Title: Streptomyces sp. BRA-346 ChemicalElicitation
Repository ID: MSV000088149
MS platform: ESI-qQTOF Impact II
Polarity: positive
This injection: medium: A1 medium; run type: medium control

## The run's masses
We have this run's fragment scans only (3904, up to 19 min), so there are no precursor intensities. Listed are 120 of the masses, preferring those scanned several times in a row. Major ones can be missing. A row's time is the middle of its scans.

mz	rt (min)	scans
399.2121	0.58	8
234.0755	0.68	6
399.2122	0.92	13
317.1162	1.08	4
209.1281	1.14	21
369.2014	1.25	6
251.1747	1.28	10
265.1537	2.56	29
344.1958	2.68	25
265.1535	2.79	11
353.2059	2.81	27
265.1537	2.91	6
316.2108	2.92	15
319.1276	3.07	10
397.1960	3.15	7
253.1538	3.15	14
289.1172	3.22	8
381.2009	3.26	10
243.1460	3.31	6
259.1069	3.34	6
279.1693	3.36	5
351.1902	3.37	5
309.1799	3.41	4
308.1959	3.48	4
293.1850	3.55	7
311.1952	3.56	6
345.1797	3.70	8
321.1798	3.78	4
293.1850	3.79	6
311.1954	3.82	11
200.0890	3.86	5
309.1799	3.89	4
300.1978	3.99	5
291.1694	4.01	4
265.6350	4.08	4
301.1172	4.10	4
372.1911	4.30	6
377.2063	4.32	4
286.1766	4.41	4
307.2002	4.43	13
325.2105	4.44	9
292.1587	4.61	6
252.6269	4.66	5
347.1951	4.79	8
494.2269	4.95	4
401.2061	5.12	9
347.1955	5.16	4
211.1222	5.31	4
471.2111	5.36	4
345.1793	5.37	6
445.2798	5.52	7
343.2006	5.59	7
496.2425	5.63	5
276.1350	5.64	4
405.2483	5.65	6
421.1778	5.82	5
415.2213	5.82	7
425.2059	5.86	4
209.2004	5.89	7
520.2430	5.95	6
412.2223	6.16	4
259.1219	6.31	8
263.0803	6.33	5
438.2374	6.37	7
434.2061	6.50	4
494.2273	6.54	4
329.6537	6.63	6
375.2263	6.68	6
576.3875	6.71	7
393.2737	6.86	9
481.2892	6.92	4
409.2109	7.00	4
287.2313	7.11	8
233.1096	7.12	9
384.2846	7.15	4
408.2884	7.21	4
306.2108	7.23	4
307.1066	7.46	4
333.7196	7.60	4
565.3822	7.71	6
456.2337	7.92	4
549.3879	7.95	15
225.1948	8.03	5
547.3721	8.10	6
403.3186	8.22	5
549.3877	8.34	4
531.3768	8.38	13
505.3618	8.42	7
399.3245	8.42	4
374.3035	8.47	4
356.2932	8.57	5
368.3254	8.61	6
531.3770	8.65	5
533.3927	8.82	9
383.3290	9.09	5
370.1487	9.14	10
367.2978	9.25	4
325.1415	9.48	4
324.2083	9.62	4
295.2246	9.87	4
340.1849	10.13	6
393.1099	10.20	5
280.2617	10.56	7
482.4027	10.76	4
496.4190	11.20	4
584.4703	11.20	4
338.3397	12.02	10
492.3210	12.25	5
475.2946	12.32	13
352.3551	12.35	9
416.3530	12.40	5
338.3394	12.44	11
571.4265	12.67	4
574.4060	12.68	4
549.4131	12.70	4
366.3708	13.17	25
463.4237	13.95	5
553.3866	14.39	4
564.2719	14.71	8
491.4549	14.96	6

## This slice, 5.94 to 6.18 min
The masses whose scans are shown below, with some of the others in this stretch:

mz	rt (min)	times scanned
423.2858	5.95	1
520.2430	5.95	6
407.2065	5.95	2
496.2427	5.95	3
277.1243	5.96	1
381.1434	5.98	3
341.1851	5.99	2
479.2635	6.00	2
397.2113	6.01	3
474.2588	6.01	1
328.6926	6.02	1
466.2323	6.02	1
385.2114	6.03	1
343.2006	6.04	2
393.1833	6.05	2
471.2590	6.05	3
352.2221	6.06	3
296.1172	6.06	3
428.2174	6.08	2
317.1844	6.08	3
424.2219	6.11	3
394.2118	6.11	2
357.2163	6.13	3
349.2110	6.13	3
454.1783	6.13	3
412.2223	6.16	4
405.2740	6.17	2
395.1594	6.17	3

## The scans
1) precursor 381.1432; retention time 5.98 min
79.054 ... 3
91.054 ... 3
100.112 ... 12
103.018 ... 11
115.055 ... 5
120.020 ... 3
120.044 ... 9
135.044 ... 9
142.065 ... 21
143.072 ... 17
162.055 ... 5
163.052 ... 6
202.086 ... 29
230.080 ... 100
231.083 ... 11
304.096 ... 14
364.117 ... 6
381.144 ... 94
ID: C21H21N2O5+; most likely C21H20N2O5 as [M+H]+. No structure assigned. Confidence 0.94.
Fragment ions: 115.055 = C9H7+ | 135.044 = C8H7O2+ | 142.065 = C10H8N+ | 162.055 = C9H8NO2+ | 202.086 = C12H12NO2+ | 230.080 = C13H12NO3+ | 304.096 = C19H14NO3+ | 364.117 = C21H18NO5+ | 381.144 = C21H21N2O5+ precursor

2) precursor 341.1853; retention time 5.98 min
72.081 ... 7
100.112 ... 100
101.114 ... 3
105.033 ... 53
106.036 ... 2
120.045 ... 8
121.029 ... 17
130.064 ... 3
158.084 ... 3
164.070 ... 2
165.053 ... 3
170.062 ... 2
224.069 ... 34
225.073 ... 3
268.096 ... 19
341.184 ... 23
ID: [M+H]+ of C20H24N2O3, probably 2-(diethylamino)ethyl 4-benzamidobenzoate, CCN(CC)CCOC(=O)c1ccc(NC(=O)c2ccccc2)cc1. Confidence 0.80.
Chance of each structure for C20H24N2O3 [M+H]+: 2-(diethylamino)ethyl 4-benzamidobenzoate, CCN(CC)CCOC(=O)c1ccc(NC(=O)c2ccccc2)cc1: 0.80 | none of these: 0.20
Fragment ions: 72.081 = C4H10N+ from *N(CC)CC | 100.112 = C6H14N+ from *CCN(CC)CC | 105.033 = C7H5O+ benzoyl | 121.029 = C7H5O2+ | 224.069 = C14H10NO2+ from *C(=O)c1ccc(NC(=O)c2ccccc2)cc1 | 268.096 = C16H14NO3+ from *CCOC(=O)c1ccc(NC(=O)c2ccccc2)cc1 | 341.184 = C20H25N2O3+ precursor

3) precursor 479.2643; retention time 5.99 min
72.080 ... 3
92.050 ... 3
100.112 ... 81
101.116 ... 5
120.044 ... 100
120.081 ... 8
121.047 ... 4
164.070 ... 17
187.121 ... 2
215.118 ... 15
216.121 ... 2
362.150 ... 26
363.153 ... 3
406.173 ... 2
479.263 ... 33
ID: Small ions: 120.081 C8H10N+, 100.112 C6H14N+. Formula: undetermined. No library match.

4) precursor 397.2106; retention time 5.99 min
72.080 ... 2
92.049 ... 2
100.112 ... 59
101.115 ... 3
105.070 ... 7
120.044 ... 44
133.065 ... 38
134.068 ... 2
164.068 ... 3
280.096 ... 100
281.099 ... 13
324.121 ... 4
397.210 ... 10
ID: C23H29N2O4+; most likely C23H28N2O4 as [M+H]+. No structure assigned. Confidence 1.00. Class: Benzene and substituted derivatives.
Chance of each structure for C23H28N2O4 [M+H]+: CCN(CC)CCOC(=O)c1ccc(NC(=O)C2COc3ccccc3C2)cc1 (in silico): 0.13 | none of these: 0.87
Fragment ions: 100.112 = C6H14N+ | 105.070 = C8H9+ | 133.065 = C9H9O+ | 280.096 = C17H14NO3+ | 397.210 = C23H29N2O4+ precursor

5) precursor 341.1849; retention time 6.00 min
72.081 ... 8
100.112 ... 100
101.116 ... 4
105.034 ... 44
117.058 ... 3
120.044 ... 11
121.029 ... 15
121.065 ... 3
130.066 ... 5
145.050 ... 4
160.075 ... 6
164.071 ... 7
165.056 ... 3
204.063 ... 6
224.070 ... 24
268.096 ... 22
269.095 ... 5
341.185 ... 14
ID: [M+H]+ of C20H24N2O3, probably 2-(diethylamino)ethyl 4-benzamidobenzoate, CCN(CC)CCOC(=O)c1ccc(NC(=O)c2ccccc2)cc1. Confidence 0.80.
Chance of each structure for C20H24N2O3 [M+H]+: 2-(diethylamino)ethyl 4-benzamidobenzoate, CCN(CC)CCOC(=O)c1ccc(NC(=O)c2ccccc2)cc1: 0.80 | none of these: 0.20
Fragment ions: 72.081 = C4H10N+ from *N(CC)CC | 100.112 = C6H14N+ from *CCN(CC)CC | 105.034 = C7H5O+ benzoyl | 160.075 = C10H10NO+ | 204.063 = C11H10NO3+ | 224.070 = C14H10NO2+ from *C(=O)c1ccc(NC(=O)c2ccccc2)cc1 | 268.096 = C16H14NO3+ from *CCOC(=O)c1ccc(NC(=O)c2ccccc2)cc1 | 341.185 = C20H25N2O3+ precursor

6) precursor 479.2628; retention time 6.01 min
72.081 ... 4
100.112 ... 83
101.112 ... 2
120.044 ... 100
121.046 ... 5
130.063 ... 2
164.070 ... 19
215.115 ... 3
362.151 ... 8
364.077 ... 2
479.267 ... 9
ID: Small ions: 100.112 C6H14N+. Ranked ion formulas (unconfirmed): C27H35N4O4+, score 0.09. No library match.

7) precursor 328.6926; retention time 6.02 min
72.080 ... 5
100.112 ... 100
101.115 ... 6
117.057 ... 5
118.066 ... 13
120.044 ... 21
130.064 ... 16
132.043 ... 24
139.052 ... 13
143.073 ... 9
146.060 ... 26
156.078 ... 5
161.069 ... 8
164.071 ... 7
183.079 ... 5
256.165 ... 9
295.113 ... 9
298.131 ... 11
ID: Small ions: 118.066 C8H8N+, 100.112 C6H14N+, 72.080 C4H10N+. Formula: undetermined. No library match.

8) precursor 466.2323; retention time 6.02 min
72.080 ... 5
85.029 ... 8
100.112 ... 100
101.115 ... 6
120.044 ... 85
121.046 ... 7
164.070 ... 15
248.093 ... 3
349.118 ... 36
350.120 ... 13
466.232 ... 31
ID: Small ions: 100.112 C6H14N+, 85.029 C4H5O2+. Formula: undetermined. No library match.

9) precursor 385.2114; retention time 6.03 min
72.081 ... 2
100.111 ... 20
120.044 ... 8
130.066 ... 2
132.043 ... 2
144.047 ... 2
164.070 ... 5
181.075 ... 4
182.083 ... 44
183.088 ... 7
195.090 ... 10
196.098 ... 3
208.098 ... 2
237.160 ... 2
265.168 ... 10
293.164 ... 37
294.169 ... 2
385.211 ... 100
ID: Small ions: 100.111 C6H14N+, 72.081 C4H10N+. Ranked ion formulas (unconfirmed): C22H29N2O4+, score 0.20. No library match.

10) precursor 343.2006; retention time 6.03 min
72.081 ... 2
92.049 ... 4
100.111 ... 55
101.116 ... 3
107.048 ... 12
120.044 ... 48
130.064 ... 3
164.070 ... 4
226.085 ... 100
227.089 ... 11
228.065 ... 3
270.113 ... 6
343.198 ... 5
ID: C20H27N2O3+; most likely C20H26N2O3 as [M+H]+. No structure assigned. Confidence 1.00.
Fragment ions: 100.111 = C6H14N+ | 107.048 = C7H7O+ | 226.085 = C14H12NO2+ | 343.198 = C20H27N2O3+ precursor

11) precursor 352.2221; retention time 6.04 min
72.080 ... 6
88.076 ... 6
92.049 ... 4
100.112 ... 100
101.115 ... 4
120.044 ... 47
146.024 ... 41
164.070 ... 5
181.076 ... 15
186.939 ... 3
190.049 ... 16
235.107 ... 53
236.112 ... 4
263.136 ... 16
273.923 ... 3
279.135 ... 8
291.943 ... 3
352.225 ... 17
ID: Small ions: 100.112 C6H14N+, 88.076 C4H10NO+, 72.080 C4H10N+. Ranked ion formulas (unconfirmed): C16H35NO5P+, score 0.40; C18H30N3O4+, score 0.21. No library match.

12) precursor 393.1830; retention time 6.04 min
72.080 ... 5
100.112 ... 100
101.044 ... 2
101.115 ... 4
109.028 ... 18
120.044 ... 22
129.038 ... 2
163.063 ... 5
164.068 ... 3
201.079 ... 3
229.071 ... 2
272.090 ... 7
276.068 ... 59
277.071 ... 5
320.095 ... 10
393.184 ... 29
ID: Small ions: 100.112 C6H14N+, 72.080 C4H10N+. Ranked ion formulas (unconfirmed): C20H29N2O4S+, score 0.10. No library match.

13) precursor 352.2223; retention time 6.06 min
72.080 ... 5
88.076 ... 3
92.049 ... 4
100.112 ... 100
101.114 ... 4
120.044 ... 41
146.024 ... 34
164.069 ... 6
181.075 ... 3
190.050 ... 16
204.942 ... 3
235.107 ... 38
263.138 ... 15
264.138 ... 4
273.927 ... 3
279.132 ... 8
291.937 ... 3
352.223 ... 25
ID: Small ions: 100.112 C6H14N+, 72.080 C4H10N+. Ranked ion formulas (unconfirmed): C16H35NO5P+, score 0.37; C18H30N3O4+, score 0.18. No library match.

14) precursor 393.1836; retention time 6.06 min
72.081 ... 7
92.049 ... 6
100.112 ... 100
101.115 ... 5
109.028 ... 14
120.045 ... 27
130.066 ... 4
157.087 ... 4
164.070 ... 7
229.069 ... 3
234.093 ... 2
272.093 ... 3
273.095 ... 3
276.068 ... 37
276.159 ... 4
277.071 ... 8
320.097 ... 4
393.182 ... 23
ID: Small ions: 100.112 C6H14N+, 92.049 C6H6N+, 72.081 C4H10N+. Formula: undetermined. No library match.

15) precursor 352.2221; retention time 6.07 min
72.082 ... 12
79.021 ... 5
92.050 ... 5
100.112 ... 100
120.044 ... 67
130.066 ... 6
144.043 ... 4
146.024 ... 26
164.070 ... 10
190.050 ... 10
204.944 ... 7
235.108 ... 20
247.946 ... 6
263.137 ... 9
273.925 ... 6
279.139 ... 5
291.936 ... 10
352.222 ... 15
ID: Small ions: 100.112 C6H14N+. Ranked ion formulas (unconfirmed): C16H35NO5P+, score 0.34; C18H30N3O4+, score 0.29. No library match.

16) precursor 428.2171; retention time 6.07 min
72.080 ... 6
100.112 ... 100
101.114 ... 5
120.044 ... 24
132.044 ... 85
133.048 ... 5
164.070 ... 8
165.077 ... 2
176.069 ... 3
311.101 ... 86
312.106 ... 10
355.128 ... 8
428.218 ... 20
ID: Small ions: 100.112 C6H14N+, 72.080 C4H10N+. Ranked ion formulas (unconfirmed): C23H30N3O5+, score 0.14. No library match.

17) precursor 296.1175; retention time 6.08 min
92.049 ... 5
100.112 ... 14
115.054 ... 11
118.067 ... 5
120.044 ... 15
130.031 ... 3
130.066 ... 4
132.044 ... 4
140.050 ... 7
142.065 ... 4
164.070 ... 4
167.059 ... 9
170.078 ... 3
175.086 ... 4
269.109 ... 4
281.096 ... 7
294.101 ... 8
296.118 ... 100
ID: Best ion formula, uncertain: C20H14N3+.

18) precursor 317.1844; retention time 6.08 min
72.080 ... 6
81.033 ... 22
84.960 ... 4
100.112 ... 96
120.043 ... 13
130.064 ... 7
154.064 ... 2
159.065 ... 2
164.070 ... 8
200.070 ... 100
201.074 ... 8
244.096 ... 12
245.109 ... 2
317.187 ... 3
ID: C18H25N2O3+; most likely C18H24N2O3 as [M+H]+. No structure assigned. Confidence 0.98.
Chance of each structure for C18H24N2O3 [M+H]+: CCN(CC)CCOC(=O)c1ccc(NCc2ccco2)cc1 (in silico): 0.14 | none of these: 0.86
Fragment ions: 72.080 = C4H10N+ | 81.033 = C5H5O+ | 100.112 = C6H14N+ | 130.064 = C9H8N+ | 164.070 = C9H10NO2+ | 200.070 = C12H10NO2+ | 244.096 = C14H14NO3+ | 317.187 = C18H25N2O3+ precursor

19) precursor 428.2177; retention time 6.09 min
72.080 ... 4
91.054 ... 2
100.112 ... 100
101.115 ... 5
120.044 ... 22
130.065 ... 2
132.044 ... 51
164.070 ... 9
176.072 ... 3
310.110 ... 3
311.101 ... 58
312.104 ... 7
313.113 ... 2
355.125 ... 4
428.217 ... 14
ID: Small ions: 100.112 C6H14N+. Ranked ion formulas (unconfirmed): C23H30N3O5+, score 0.10. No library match.

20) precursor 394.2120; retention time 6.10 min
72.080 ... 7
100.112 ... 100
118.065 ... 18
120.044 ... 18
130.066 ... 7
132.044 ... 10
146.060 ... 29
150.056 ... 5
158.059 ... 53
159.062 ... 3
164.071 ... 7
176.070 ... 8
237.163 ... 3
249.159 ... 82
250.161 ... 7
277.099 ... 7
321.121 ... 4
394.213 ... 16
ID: Best ion formula, uncertain: C23H28N3O3+. This ion alone may not settle the call. Confidence 0.68.
Fragment ions: 72.080 = C4H10N+ | 100.112 = C6H14N+ | 118.065 = C8H8N+ | 132.044 = C8H6NO+ | 146.060 = C9H8NO+ | 158.059 = C10H8NO+ | 164.071 = C9H10NO2+ | 176.070 = C10H10NO2+ | 249.159 = C14H21N2O2+ | 394.213 = C23H28N3O3+ precursor

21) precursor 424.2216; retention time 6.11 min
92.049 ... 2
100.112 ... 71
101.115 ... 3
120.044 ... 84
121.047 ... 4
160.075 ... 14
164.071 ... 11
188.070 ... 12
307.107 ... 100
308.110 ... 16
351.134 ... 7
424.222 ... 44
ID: C24H30N3O4+; most likely C24H29N3O4 as [M+H]+. No structure assigned. Confidence 0.99.
Fragment ions: 100.112 = C6H14N+ | 160.075 = C10H10NO+ | 164.071 = C9H10NO2+ | 188.070 = C11H10NO2+ | 307.107 = C18H15N2O3+ | 351.134 = C20H19N2O4+ | 424.222 = C24H30N3O4+ precursor

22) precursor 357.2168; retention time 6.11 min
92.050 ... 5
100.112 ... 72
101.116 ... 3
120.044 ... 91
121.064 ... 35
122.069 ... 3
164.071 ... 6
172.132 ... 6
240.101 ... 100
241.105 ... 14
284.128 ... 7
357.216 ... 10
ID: Small ions: 100.112 C6H14N+. Ranked ion formulas (unconfirmed): C21H29N2O3+, score 0.37. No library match.

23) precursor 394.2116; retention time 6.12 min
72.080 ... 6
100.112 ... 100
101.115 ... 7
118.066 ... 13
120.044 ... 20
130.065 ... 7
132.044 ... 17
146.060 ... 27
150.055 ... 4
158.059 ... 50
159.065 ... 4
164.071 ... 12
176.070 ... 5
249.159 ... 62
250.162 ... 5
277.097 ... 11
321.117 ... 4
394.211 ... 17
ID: Best ion formula, uncertain: C23H28N3O3+. This ion alone may not settle the call. Confidence 0.77.
Fragment ions: 72.080 = C4H10N+ | 100.112 = C6H14N+ | 130.065 = C9H8N+ | 132.044 = C8H6NO+ | 146.060 = C9H8NO+ | 158.059 = C10H8NO+ | 164.071 = C9H10NO2+ | 176.070 = C10H10NO2+ | 249.159 = C14H21N2O2+ | 277.097 = C17H13N2O2+ | 394.211 = C23H28N3O3+ precursor

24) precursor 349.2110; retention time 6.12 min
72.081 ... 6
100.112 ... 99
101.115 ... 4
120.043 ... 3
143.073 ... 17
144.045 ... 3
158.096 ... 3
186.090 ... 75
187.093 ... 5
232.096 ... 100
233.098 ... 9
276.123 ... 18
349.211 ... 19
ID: Small ions: 100.112 C6H14N+, 72.081 C4H10N+. Ranked ion formulas (unconfirmed): C19H29N2O4+, score 0.40. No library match.

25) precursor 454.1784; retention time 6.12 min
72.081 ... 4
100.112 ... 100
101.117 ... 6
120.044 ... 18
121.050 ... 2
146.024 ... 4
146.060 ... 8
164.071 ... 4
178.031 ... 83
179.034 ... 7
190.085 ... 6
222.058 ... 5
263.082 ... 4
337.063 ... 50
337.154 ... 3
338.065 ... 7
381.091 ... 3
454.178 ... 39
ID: Best ion formula, uncertain: C24H28N3O4S+. Confidence 0.51.
Fragment ions: 100.112 = C6H14N+ | 146.060 = C9H8NO+ | 178.031 = C9H8NOS+ | 190.085 = C11H12NO2+ | 222.058 = C11H12NO2S+ | 337.063 = C18H13N2O3S+ | 454.178 = C24H28N3O4S+ precursor

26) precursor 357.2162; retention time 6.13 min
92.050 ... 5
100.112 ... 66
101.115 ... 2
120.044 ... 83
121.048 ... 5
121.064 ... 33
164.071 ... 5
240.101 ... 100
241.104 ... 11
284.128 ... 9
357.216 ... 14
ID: Ranked ion formulas (unconfirmed): C21H29N2O3+, score 0.53. Top candidate: [M+H]+ of C21H28N2O3. Assuming C21H29N2O3+: fragments: 284.128 C17H18NO3+, 240.101 C15H14NO2+, 164.071 C9H10NO2+, 121.064 C8H9O+, 100.112 C6H14N+, 92.050 C6H6N+. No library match.

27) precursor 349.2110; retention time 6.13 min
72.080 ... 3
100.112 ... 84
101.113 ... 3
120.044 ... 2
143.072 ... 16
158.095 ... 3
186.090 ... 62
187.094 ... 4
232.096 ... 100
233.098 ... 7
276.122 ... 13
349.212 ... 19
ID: Small ions: 100.112 C6H14N+. Ranked ion formulas (unconfirmed): C19H29N2O4+, score 0.30. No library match.

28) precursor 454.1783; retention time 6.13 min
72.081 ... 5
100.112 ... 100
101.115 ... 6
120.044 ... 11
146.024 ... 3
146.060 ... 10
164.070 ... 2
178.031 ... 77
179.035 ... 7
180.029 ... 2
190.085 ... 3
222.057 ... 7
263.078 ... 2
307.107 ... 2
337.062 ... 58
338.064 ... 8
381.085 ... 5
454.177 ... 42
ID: Best ion formula, uncertain: C24H28N3O4S+. Confidence 0.51.
Fragment ions: 72.081 = C4H10N+ | 100.112 = C6H14N+ | 146.060 = C9H8NO+ | 178.031 = C9H8NOS+ | 222.057 = C11H12NO2S+ | 337.062 = C18H13N2O3S+ | 381.085 = C20H17N2O4S+ | 454.177 = C24H28N3O4S+ precursor

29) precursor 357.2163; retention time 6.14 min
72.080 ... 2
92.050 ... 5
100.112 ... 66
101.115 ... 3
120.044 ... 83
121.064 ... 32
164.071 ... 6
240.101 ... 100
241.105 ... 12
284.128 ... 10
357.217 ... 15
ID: Small ions: 100.112 C6H14N+, 92.050 C6H6N+. Ranked ion formulas (unconfirmed): C21H29N2O3+, score 0.39. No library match.

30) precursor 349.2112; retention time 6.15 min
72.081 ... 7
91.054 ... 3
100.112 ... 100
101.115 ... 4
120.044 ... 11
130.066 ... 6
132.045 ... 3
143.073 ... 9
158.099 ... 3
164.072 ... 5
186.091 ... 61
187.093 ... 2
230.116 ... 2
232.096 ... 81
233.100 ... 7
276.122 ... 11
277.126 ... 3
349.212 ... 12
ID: Small ions: 100.112 C6H14N+, 72.081 C4H10N+. Formula: undetermined. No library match.

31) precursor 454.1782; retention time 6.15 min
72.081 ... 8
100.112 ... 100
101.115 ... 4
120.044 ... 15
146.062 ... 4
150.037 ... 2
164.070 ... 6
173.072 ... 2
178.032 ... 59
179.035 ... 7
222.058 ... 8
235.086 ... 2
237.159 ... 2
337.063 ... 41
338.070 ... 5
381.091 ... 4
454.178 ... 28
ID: Best ion formula, uncertain: C24H28N3O4S+. Confidence 0.51.
Fragment ions: 72.081 = C4H10N+ | 100.112 = C6H14N+ | 146.062 = C6H12NOS+ | 164.070 = C9H10NO2+ | 178.032 = C9H8NOS+ | 222.058 = C11H12NO2S+ | 337.063 = C18H13N2O3S+ | 381.091 = C20H17N2O4S+ | 454.178 = C24H28N3O4S+ precursor

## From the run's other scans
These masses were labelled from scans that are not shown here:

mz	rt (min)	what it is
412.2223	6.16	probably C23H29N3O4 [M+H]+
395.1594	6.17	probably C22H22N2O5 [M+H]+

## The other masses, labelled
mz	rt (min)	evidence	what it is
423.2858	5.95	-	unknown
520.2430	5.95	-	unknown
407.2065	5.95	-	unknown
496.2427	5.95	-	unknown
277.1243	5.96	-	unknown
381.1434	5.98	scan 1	probably C21H20N2O5 [M+H]+
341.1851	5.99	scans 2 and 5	likely 2-(diethylamino)ethyl 4-benzamidobenzoate, C20H24N2O3 [M+H]+
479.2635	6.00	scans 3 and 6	unknown
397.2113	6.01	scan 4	probably C23H28N2O4 [M+H]+
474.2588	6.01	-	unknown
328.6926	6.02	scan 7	unknown
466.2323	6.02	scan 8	unknown
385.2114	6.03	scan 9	unknown
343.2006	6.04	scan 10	probably C20H26N2O3 [M+H]+
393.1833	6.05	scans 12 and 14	unknown
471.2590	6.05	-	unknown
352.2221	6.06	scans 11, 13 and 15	unknown
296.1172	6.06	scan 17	tentatively C20H14N3+
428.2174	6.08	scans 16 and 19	unknown
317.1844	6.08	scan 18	probably C18H24N2O3 [M+H]+
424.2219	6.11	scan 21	probably C24H29N3O4 [M+H]+
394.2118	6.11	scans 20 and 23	tentatively C23H28N3O3+
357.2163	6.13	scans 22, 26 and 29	unknown
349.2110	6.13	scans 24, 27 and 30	unknown
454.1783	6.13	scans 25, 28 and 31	tentatively C24H28N3O4S+
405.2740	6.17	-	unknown